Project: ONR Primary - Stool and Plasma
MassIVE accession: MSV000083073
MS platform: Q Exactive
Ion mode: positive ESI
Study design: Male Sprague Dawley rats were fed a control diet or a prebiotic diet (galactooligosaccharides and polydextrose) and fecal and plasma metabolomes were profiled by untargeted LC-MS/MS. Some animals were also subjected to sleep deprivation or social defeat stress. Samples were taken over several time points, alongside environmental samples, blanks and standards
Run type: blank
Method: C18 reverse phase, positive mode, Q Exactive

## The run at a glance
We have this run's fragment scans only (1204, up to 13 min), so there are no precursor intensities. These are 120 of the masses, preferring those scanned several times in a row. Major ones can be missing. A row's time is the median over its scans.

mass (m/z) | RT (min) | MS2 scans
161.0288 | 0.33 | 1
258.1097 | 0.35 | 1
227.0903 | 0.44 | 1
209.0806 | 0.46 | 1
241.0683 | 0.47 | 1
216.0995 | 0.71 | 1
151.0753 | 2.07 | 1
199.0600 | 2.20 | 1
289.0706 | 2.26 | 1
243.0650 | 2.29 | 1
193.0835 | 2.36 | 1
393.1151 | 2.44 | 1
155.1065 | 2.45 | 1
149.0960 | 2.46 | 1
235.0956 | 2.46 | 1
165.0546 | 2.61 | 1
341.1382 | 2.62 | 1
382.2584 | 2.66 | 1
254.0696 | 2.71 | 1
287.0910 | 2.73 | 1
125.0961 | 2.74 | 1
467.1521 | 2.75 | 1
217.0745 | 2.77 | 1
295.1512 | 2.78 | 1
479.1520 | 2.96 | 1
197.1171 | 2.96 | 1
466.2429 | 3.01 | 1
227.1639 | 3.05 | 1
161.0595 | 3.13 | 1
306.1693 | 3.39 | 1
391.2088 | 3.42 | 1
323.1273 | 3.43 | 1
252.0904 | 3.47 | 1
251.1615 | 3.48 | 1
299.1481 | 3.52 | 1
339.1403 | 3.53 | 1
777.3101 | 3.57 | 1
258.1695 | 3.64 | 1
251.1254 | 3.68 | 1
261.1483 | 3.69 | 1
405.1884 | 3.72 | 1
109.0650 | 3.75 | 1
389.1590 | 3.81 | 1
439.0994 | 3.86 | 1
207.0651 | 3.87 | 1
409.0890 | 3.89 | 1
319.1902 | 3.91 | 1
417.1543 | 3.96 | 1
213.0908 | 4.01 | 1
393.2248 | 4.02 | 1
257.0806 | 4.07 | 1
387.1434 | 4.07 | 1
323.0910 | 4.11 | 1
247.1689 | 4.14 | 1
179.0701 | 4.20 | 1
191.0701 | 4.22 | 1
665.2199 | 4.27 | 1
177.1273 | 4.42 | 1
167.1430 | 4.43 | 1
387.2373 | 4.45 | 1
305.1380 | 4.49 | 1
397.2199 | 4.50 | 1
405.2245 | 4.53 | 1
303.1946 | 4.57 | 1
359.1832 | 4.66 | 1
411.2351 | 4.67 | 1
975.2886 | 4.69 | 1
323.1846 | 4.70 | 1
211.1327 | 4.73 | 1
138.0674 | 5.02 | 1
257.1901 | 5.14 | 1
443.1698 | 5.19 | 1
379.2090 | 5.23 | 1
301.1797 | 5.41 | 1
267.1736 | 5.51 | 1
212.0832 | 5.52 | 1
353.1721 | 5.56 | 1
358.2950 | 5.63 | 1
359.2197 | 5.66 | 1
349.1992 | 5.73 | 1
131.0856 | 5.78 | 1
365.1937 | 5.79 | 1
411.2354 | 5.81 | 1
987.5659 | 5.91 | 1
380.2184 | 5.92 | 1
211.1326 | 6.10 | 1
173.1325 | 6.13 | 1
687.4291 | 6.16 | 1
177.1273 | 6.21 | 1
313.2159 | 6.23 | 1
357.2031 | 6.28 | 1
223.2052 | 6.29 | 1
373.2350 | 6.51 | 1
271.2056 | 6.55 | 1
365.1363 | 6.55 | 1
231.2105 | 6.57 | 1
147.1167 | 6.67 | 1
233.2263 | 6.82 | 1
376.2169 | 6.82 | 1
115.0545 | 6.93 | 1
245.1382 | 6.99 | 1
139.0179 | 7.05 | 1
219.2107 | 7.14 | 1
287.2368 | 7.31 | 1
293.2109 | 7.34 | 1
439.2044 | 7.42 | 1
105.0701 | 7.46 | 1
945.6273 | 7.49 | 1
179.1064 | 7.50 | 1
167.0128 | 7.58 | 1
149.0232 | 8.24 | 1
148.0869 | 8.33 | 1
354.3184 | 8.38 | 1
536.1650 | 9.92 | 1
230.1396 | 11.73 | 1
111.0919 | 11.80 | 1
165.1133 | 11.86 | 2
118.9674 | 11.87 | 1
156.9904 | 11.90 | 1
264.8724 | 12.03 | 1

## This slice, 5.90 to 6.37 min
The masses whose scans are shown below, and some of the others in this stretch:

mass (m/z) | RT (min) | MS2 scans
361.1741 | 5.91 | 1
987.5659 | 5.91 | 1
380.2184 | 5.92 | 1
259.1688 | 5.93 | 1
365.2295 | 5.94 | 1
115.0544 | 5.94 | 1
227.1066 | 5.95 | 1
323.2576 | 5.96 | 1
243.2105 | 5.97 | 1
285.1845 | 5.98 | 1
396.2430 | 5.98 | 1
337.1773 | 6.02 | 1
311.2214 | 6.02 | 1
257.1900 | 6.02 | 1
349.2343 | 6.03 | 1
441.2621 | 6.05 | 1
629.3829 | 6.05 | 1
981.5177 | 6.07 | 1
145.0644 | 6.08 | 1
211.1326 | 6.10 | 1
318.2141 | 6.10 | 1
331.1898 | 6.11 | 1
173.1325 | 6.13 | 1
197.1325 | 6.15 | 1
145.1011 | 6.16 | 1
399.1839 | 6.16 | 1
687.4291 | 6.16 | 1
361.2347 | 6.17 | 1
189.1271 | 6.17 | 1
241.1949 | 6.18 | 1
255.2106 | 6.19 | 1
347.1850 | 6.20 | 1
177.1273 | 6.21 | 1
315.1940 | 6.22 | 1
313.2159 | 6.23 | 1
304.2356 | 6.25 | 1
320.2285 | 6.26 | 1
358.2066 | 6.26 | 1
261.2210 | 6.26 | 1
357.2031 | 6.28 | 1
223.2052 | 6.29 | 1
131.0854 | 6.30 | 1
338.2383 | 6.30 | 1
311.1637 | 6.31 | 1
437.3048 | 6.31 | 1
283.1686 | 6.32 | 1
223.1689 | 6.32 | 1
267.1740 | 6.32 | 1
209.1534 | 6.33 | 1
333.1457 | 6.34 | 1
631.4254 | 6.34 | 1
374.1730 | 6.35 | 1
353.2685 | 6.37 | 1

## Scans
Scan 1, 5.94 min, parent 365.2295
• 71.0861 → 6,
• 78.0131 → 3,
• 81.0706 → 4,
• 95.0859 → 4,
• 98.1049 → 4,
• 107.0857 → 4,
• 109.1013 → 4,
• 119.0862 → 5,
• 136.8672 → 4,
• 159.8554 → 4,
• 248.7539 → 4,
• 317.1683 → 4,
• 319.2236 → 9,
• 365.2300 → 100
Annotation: Best ion formula, uncertain: C19H34NaO5+.

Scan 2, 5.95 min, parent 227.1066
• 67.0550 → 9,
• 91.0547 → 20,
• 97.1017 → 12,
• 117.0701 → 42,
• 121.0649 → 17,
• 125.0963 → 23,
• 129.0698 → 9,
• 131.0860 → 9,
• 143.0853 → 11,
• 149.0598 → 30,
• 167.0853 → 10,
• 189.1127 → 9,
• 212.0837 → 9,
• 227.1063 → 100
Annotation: Ion formula C15H15O2+; adduct and structure open.
Assigned peaks:
  227.1063: C15H15O2+ (precursor)
  212.0837: C14H12O2+•
  167.0853: C13H11+ (loss of C2H4O2)
  149.0598: C9H9O2+ (loss of C6H6)
  143.0853: C11H11+ (loss of C4H4O2)
  131.0860: C10H11+ (loss of C5H4O2)
  129.0698: C10H9+ (loss of C5H6O2)
  121.0649: C8H9O+
  117.0701: C9H9+
  91.0547: C7H7+
  67.0550: C5H7+

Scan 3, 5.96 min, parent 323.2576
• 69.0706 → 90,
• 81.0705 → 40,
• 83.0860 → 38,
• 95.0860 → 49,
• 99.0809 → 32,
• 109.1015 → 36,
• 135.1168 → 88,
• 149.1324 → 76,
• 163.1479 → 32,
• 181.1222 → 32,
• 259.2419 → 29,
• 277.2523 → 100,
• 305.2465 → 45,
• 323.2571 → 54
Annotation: Likely formula C20H34O3 ([M+H]+, ion C20H35O3+). Class: Prenol lipids.
Assigned peaks:
  323.2571: C20H35O3+ (precursor)
  277.2523: C19H33O+ (loss of CH2O2)
  259.2419: C19H31+ (loss of CH2O2 + H2O)
  181.1222: C11H17O2+
  163.1479: C12H19+
  149.1324: C11H17+
  135.1168: C10H15+
  109.1015: C8H13+
  99.0809: C6H11O+
  95.0860: C7H11+
  83.0860: C6H11+
  81.0705: C6H9+
  69.0706: C5H9+
Chance of each structure for C20H34O3 [M+H]+:
  Imbricatolic Acid, C=C1CCC2C(C)(C(=O)O)CCCC2(C)C1CCC(C)CCO, p=0.13
  something else, p=0.87

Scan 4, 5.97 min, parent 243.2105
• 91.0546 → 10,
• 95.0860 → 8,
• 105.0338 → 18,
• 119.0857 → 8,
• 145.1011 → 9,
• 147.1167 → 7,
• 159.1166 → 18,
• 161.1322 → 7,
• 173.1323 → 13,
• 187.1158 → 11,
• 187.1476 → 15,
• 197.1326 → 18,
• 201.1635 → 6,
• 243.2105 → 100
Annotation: Best ion formula, uncertain: C18H27+.
Assigned peaks:
  243.2105: C18H27+ (precursor)
  201.1635: C15H21+ (loss of C3H6)
  187.1476: C14H19+ (loss of C4H8)
  173.1323: C13H17+ (loss of C5H10)
  161.1322: C12H17+ (loss of C6H10)
  159.1166: C12H15+ (loss of C6H12)
  147.1167: C11H15+ (loss of C7H12)
  145.1011: C11H13+ (loss of C7H14)
  119.0857: C9H11+
  95.0860: C7H11+
  91.0546: C7H7+

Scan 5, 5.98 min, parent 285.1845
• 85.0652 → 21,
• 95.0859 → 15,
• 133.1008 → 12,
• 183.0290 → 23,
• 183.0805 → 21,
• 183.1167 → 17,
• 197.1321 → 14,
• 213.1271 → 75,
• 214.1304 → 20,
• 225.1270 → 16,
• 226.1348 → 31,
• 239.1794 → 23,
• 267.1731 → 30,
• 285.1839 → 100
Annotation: Losses from the precursor: CH2O2 to 239.1794. By mass alone: 95.0859 C7H11+, 85.0652 C5H9O+. No confident formula. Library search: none.

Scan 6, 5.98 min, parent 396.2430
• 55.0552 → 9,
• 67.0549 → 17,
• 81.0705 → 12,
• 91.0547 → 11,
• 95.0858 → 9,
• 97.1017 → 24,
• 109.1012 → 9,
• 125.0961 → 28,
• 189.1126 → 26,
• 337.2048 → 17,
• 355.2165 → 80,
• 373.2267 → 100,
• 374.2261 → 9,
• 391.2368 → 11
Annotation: By mass alone: 125.0961 C8H13O+, 109.1012 C8H13+, 97.1017 C7H13+, 95.0858 C7H11+, 91.0547 C7H7+, 81.0705 C6H9+, 67.0549 C5H7+. No confident formula. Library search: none.

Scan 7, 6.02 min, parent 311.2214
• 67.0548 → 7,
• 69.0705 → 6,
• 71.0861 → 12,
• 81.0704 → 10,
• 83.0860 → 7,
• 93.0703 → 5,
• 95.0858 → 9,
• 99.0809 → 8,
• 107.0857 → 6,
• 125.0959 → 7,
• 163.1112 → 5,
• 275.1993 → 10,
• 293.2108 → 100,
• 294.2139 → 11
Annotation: Ion formula C18H31O4+; adduct and structure open.

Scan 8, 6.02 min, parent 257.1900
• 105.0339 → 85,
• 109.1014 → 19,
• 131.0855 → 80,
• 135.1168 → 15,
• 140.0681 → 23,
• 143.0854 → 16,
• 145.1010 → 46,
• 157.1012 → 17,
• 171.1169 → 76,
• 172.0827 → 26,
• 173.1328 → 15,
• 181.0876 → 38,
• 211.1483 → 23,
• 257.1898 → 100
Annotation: Ion formula C18H25O+; adduct and structure open.
Assigned peaks:
  257.1898: C18H25O+ (precursor)
  211.1483: C16H19+ (loss of C2H6O)
  173.1328: C13H17+ (loss of C5H8O)
  171.1169: C13H15+ (loss of C5H10O)
  157.1012: C12H13+
  145.1010: C11H13+
  143.0854: C11H11+
  135.1168: C10H15+
  131.0855: C10H11+
  109.1014: C8H13+
  105.0339: C7H5O+

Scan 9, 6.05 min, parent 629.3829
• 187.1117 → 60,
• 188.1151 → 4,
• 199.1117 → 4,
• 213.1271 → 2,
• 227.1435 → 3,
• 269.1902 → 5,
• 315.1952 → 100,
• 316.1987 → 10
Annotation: Ion formula C40H53O6+; adduct and structure open.

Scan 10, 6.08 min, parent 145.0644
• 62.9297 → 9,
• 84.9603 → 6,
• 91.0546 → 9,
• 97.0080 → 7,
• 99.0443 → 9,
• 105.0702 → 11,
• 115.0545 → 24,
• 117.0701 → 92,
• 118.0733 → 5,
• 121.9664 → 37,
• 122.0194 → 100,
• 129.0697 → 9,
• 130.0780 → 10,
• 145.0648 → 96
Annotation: Ion formula C10H9O+; adduct and structure open.

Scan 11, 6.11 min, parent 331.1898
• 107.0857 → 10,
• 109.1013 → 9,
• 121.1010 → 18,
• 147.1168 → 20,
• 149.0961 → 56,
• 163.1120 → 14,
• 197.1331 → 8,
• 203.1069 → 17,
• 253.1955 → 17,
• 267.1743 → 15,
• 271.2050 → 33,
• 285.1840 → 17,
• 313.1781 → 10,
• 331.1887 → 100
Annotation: Losses from the precursor: CH2O2 + H2O to 267.1743. By mass alone: 163.1120 C11H15O+, 149.0961 C10H13O+, 147.1168 C11H15+, 121.1010 C9H13+, 109.1013 C8H13+, 107.0857 C8H11+. No confident formula. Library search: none.

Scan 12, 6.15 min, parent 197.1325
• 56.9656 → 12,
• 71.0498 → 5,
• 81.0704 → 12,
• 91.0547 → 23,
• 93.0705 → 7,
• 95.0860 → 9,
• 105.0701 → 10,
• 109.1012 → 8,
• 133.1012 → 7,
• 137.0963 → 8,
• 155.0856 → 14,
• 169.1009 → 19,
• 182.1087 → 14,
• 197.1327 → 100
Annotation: Ion formula C15H17+; adduct and structure open.
Assigned peaks:
  197.1327: C15H17+ (precursor)
  182.1087: C14H14+•
  169.1009: C13H13+ (loss of C2H4)
  155.0856: C12H11+ (loss of C3H6)
  133.1012: C10H13+ (loss of C5H4)
  109.1012: C8H13+ (loss of C7H4)
  105.0701: C8H9+ (loss of C7H8)
  95.0860: C7H11+
  93.0705: C7H9+
  91.0547: C7H7+
  81.0704: C6H9+

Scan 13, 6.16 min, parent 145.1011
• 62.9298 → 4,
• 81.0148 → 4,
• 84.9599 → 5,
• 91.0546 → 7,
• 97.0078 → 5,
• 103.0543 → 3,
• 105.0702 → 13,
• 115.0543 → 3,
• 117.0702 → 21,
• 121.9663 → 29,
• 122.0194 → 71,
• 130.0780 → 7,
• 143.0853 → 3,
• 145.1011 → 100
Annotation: Ion formula C11H13+; adduct and structure open.

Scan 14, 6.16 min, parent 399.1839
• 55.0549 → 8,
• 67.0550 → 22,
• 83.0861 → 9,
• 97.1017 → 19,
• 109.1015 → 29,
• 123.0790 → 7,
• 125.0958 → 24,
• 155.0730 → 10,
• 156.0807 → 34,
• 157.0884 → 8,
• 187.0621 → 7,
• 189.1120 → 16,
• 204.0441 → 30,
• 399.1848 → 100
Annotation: By mass alone: 156.0807 C11H10N+, 109.1015 C8H13+, 97.1017 C7H13+, 83.0861 C6H11+, 55.0549 C4H7+. No confident formula. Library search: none.

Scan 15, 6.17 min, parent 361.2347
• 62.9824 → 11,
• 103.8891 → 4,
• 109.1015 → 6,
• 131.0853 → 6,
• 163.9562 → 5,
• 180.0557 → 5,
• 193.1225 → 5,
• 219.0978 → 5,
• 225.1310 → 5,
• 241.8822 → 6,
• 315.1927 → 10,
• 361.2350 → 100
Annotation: Best ion formula, uncertain: C20H34NaO4+.

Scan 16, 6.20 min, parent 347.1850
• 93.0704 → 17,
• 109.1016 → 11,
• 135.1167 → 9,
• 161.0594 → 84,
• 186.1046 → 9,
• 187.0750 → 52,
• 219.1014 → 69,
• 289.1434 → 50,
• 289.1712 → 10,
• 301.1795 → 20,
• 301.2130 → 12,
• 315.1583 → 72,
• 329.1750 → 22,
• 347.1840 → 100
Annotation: Losses from the precursor: H2O to 329.1750, CH2O2 to 301.1795. By mass alone: 135.1167 C10H15+, 109.1016 C8H13+, 93.0704 C7H9+. No confident formula. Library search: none.

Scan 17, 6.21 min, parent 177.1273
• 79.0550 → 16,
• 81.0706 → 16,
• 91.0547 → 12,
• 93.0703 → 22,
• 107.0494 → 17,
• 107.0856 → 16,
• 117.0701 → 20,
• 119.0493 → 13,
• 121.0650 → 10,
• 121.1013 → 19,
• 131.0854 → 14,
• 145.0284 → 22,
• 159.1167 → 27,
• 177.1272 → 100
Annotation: Ion formula C12H17O+; adduct and structure open.
Assigned peaks:
  177.1272: C12H17O+ (precursor)
  159.1167: C12H15+ (loss of H2O)
  131.0854: C10H11+ (loss of C2H6O)
  121.1013: C9H13+ (loss of C3H4O)
  121.0650: C8H9O+ (loss of C4H8)
  119.0493: C8H7O+ (loss of C4H10)
  117.0701: C9H9+ (loss of C3H8O)
  107.0856: C8H11+ (loss of C4H6O)
  107.0494: C7H7O+ (loss of C5H10)
  93.0703: C7H9+ (loss of C5H8O)
  91.0547: C7H7+ (loss of C5H10O)
  81.0706: C6H9+ (loss of C6H8O)
  79.0550: C6H7+ (loss of C6H10O)

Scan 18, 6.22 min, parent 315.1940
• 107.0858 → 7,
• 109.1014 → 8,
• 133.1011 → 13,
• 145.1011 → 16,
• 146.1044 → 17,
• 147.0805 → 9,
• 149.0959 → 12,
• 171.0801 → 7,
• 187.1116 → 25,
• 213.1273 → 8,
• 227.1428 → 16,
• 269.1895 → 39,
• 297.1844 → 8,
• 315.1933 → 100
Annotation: Losses from the precursor: H2O to 297.1844, CH2O2 to 269.1895. By mass alone: 147.0805 C10H11O+, 145.1011 C11H13+, 133.1011 C10H13+, 109.1014 C8H13+, 107.0858 C8H11+. No confident formula. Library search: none.

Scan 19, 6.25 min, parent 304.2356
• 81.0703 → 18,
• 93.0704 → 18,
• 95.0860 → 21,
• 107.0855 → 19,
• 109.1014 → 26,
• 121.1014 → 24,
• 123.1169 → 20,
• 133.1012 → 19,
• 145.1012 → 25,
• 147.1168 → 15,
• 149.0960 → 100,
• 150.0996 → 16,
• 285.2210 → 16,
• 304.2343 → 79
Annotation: By mass alone: 123.1169 C9H15+, 121.1014 C9H13+, 109.1014 C8H13+, 107.0855 C8H11+, 95.0860 C7H11+, 93.0704 C7H9+, 81.0703 C6H9+. Candidate ion formulas, none certain: C16H31N3NaO+ 0.11. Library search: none.

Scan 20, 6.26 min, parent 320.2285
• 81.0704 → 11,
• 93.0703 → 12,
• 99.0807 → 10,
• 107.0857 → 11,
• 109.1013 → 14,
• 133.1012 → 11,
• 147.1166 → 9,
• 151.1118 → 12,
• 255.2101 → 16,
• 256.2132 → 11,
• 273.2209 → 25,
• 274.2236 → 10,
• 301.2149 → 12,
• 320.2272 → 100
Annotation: Losses from the precursor: CH2O2 + H2O to 256.2132. By mass alone: 109.1013 C8H13+, 107.0857 C8H11+, 99.0807 C6H11O+, 93.0703 C7H9+, 81.0704 C6H9+. No confident formula. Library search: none.

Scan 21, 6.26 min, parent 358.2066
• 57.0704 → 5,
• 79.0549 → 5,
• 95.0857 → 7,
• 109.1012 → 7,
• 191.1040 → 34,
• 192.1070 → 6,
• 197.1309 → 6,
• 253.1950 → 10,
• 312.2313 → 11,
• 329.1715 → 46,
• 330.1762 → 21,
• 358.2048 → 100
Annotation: Best ion formula, uncertain: C20H30NaO4+. The selected precursor is its M+1 isotope peak.

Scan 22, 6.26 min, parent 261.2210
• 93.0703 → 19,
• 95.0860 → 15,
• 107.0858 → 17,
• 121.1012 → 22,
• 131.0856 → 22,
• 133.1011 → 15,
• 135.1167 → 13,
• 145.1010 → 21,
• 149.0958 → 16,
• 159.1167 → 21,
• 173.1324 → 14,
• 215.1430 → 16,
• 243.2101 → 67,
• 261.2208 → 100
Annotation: Ion formula C18H29O+; adduct and structure open. Class: Fatty Acyls.
Assigned peaks:
  261.2208: C18H29O+ (precursor)
  173.1324: C13H17+ (loss of C5H12O)
  159.1167: C12H15+
  149.0958: C10H13O+
  145.1010: C11H13+
  135.1167: C10H15+
  133.1011: C10H13+
  131.0856: C10H11+
  121.1012: C9H13+
  107.0858: C8H11+
  95.0860: C7H11+
  93.0703: C7H9+

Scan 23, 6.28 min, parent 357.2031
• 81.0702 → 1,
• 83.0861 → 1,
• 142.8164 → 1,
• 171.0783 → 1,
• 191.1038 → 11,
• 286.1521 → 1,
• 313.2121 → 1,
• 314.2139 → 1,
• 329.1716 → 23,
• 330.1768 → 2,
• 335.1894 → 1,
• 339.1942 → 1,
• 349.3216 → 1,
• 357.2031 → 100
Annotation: Best ion formula, uncertain: C20H30NaO4+. This scan alone may not settle the call.

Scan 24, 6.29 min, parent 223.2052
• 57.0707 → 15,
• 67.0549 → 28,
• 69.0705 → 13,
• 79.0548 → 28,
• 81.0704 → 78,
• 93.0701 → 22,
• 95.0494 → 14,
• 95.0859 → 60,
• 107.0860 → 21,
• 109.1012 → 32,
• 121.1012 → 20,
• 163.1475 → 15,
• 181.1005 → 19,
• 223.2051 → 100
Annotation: Likely formula C15H26O ([M+H]+, ion C15H27O+).
Assigned peaks:
  223.2051: C15H27O+ (precursor)
  121.1012: C9H13+
  109.1012: C8H13+
  107.0860: C8H11+
  95.0859: C7H11+
  95.0494: C6H7O+
  93.0701: C7H9+
  81.0704: C6H9+
  79.0548: C6H7+
  69.0705: C5H9+
  67.0549: C5H7+
  57.0707: C4H9+
Chance of each structure for C15H26O [M+H]+:
  nerolidol, C=CC(C)(O)CCC=C(C)CCC=C(C)C, p=0.11
  Bisabolol, CC(C)=CCCC(C)(O)C1CC=C(C)CC1, p=0.09
  something else, p=0.80

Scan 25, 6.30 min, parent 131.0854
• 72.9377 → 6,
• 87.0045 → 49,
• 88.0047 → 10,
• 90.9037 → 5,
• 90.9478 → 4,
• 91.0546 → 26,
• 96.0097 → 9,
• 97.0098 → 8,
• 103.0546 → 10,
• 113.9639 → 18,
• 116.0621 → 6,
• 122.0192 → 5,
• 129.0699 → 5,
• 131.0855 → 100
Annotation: Best ion formula, uncertain: C10H11+.

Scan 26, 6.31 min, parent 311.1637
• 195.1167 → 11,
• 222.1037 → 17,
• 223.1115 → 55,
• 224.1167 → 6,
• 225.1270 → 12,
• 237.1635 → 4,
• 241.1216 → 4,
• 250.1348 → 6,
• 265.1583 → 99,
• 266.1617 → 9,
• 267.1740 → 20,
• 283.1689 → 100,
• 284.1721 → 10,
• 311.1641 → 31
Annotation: Ion formula C20H23O3+; adduct and structure open.

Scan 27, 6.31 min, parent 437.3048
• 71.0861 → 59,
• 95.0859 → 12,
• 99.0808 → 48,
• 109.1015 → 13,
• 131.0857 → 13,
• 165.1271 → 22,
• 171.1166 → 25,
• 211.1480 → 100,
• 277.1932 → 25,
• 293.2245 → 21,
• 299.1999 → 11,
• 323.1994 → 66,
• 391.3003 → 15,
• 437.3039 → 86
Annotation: Best ion formula, uncertain: C29H41O3+.
Assigned peaks:
  437.3039: C29H41O3+ (precursor)
  391.3003: C28H39O+ (loss of CH2O2)
  211.1480: C16H19+
  171.1166: C13H15+
  165.1271: C11H17O+
  131.0857: C10H11+
  109.1015: C8H13+
  99.0808: C6H11O+
  95.0859: C7H11+
  71.0861: C5H11+

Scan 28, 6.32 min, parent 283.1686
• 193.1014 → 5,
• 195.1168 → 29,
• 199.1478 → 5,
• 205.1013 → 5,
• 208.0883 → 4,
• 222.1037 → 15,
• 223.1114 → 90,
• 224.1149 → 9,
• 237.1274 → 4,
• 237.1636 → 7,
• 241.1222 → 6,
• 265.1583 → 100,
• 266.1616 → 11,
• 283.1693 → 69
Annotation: Ion formula C19H23O2+; adduct and structure open.
Assigned peaks:
  283.1693: C19H23O2+ (precursor)
  241.1222: C16H17O2+ (loss of C3H6)
  237.1636: C18H21+ (loss of CH2O2)
  223.1114: C16H15O+ (loss of C3H8O)
  222.1037: C16H14O+•
  205.1013: C16H13+
  199.1478: C15H19+ (loss of C4H4O2)
  195.1168: C15H15+ (loss of C4H8O2)
  193.1014: C15H13+ (loss of C4H10O2)

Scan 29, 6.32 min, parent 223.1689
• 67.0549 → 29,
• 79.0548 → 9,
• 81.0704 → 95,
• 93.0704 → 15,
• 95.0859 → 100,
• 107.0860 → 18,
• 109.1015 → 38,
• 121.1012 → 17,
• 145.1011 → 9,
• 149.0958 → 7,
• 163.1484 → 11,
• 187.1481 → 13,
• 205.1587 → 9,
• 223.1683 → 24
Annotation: Ion formula C14H23O2+; adduct and structure open.
Assigned peaks:
  223.1683: C14H23O2+ (precursor)
  205.1587: C14H21O+ (loss of H2O)
  187.1481: C14H19+ (loss of 2 H2O)
  163.1484: C12H19+ (loss of C2H4O2)
  149.0958: C10H13O+ (loss of C4H10O)
  145.1011: C11H13+
  121.1012: C9H13+
  109.1015: C8H13+
  107.0860: C8H11+
  95.0859: C7H11+
  93.0704: C7H9+
  81.0704: C6H9+
  79.0548: C6H7+
  67.0549: C5H7+

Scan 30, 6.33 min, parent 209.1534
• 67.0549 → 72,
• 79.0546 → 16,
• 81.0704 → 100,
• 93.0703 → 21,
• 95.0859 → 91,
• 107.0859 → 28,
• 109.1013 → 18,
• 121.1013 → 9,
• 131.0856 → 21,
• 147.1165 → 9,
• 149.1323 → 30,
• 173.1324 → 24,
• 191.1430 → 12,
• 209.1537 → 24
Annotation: Ion formula C13H21O2+; adduct and structure open.
Assigned peaks:
  209.1537: C13H21O2+ (precursor)
  191.1430: C13H19O+ (loss of H2O)
  173.1324: C13H17+ (loss of 2 H2O)
  149.1323: C11H17+ (loss of C2H4O2)
  147.1165: C11H15+ (loss of C2H6O2)
  131.0856: C10H11+
  121.1013: C9H13+ (loss of C4H8O2)
  109.1013: C8H13+
  107.0859: C8H11+
  95.0859: C7H11+
  93.0703: C7H9+
  81.0704: C6H9+
  79.0546: C6H7+
  67.0549: C5H7+

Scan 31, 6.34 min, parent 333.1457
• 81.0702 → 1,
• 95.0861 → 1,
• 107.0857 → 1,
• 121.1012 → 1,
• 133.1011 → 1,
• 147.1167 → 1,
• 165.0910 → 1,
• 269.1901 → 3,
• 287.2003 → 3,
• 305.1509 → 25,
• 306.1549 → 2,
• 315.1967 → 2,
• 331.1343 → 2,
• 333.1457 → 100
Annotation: Ion formula C20H22NaO3+; adduct and structure open. Another ion of the same compound would help confirm this.

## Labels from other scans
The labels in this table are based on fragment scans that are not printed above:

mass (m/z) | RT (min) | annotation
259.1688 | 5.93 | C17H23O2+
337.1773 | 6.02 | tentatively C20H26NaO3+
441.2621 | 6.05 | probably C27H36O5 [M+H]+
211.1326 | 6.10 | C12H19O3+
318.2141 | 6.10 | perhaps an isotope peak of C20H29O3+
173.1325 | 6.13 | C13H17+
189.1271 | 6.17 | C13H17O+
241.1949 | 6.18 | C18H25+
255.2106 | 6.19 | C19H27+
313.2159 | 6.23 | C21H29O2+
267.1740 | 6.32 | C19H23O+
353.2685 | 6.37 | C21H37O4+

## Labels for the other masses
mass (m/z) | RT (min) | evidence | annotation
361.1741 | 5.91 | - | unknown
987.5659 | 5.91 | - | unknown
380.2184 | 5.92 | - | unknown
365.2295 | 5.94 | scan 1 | tentatively C19H34NaO5+
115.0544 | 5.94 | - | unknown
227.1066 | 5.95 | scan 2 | C15H15O2+
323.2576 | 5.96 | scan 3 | probably C20H34O3 [M+H]+
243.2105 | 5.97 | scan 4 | tentatively C18H27+
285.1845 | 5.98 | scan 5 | unknown
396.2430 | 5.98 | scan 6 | unknown
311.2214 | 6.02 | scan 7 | probably C18H31O4+
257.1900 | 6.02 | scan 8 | C18H25O+
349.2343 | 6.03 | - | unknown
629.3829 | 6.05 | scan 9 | probably C40H53O6+
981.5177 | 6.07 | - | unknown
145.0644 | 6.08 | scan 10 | probably C10H9O+
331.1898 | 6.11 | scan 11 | unknown
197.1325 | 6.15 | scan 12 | C15H17+
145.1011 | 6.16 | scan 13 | probably C11H13+
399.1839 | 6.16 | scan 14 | unknown
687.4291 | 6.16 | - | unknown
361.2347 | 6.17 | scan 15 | tentatively C20H34NaO4+
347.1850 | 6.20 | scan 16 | unknown
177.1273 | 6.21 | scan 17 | C12H17O+
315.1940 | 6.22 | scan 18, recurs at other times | unknown (perhaps background, or a peak's tail)
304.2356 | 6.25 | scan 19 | unknown
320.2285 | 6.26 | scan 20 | unknown
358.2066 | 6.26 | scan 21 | perhaps an isotope peak of C20H30NaO4+
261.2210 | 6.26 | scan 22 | C18H29O+
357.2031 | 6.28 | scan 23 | tentatively C20H30NaO4+
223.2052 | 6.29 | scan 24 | probably C15H26O [M+H]+
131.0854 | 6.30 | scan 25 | tentatively C10H11+
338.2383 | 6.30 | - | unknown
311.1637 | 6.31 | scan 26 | probably C20H23O3+
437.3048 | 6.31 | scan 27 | tentatively C29H41O3+
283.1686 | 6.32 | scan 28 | C19H23O2+
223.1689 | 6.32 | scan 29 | C14H23O2+
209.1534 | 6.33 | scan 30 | C13H21O2+
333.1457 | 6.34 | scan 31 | probably C20H22NaO3+
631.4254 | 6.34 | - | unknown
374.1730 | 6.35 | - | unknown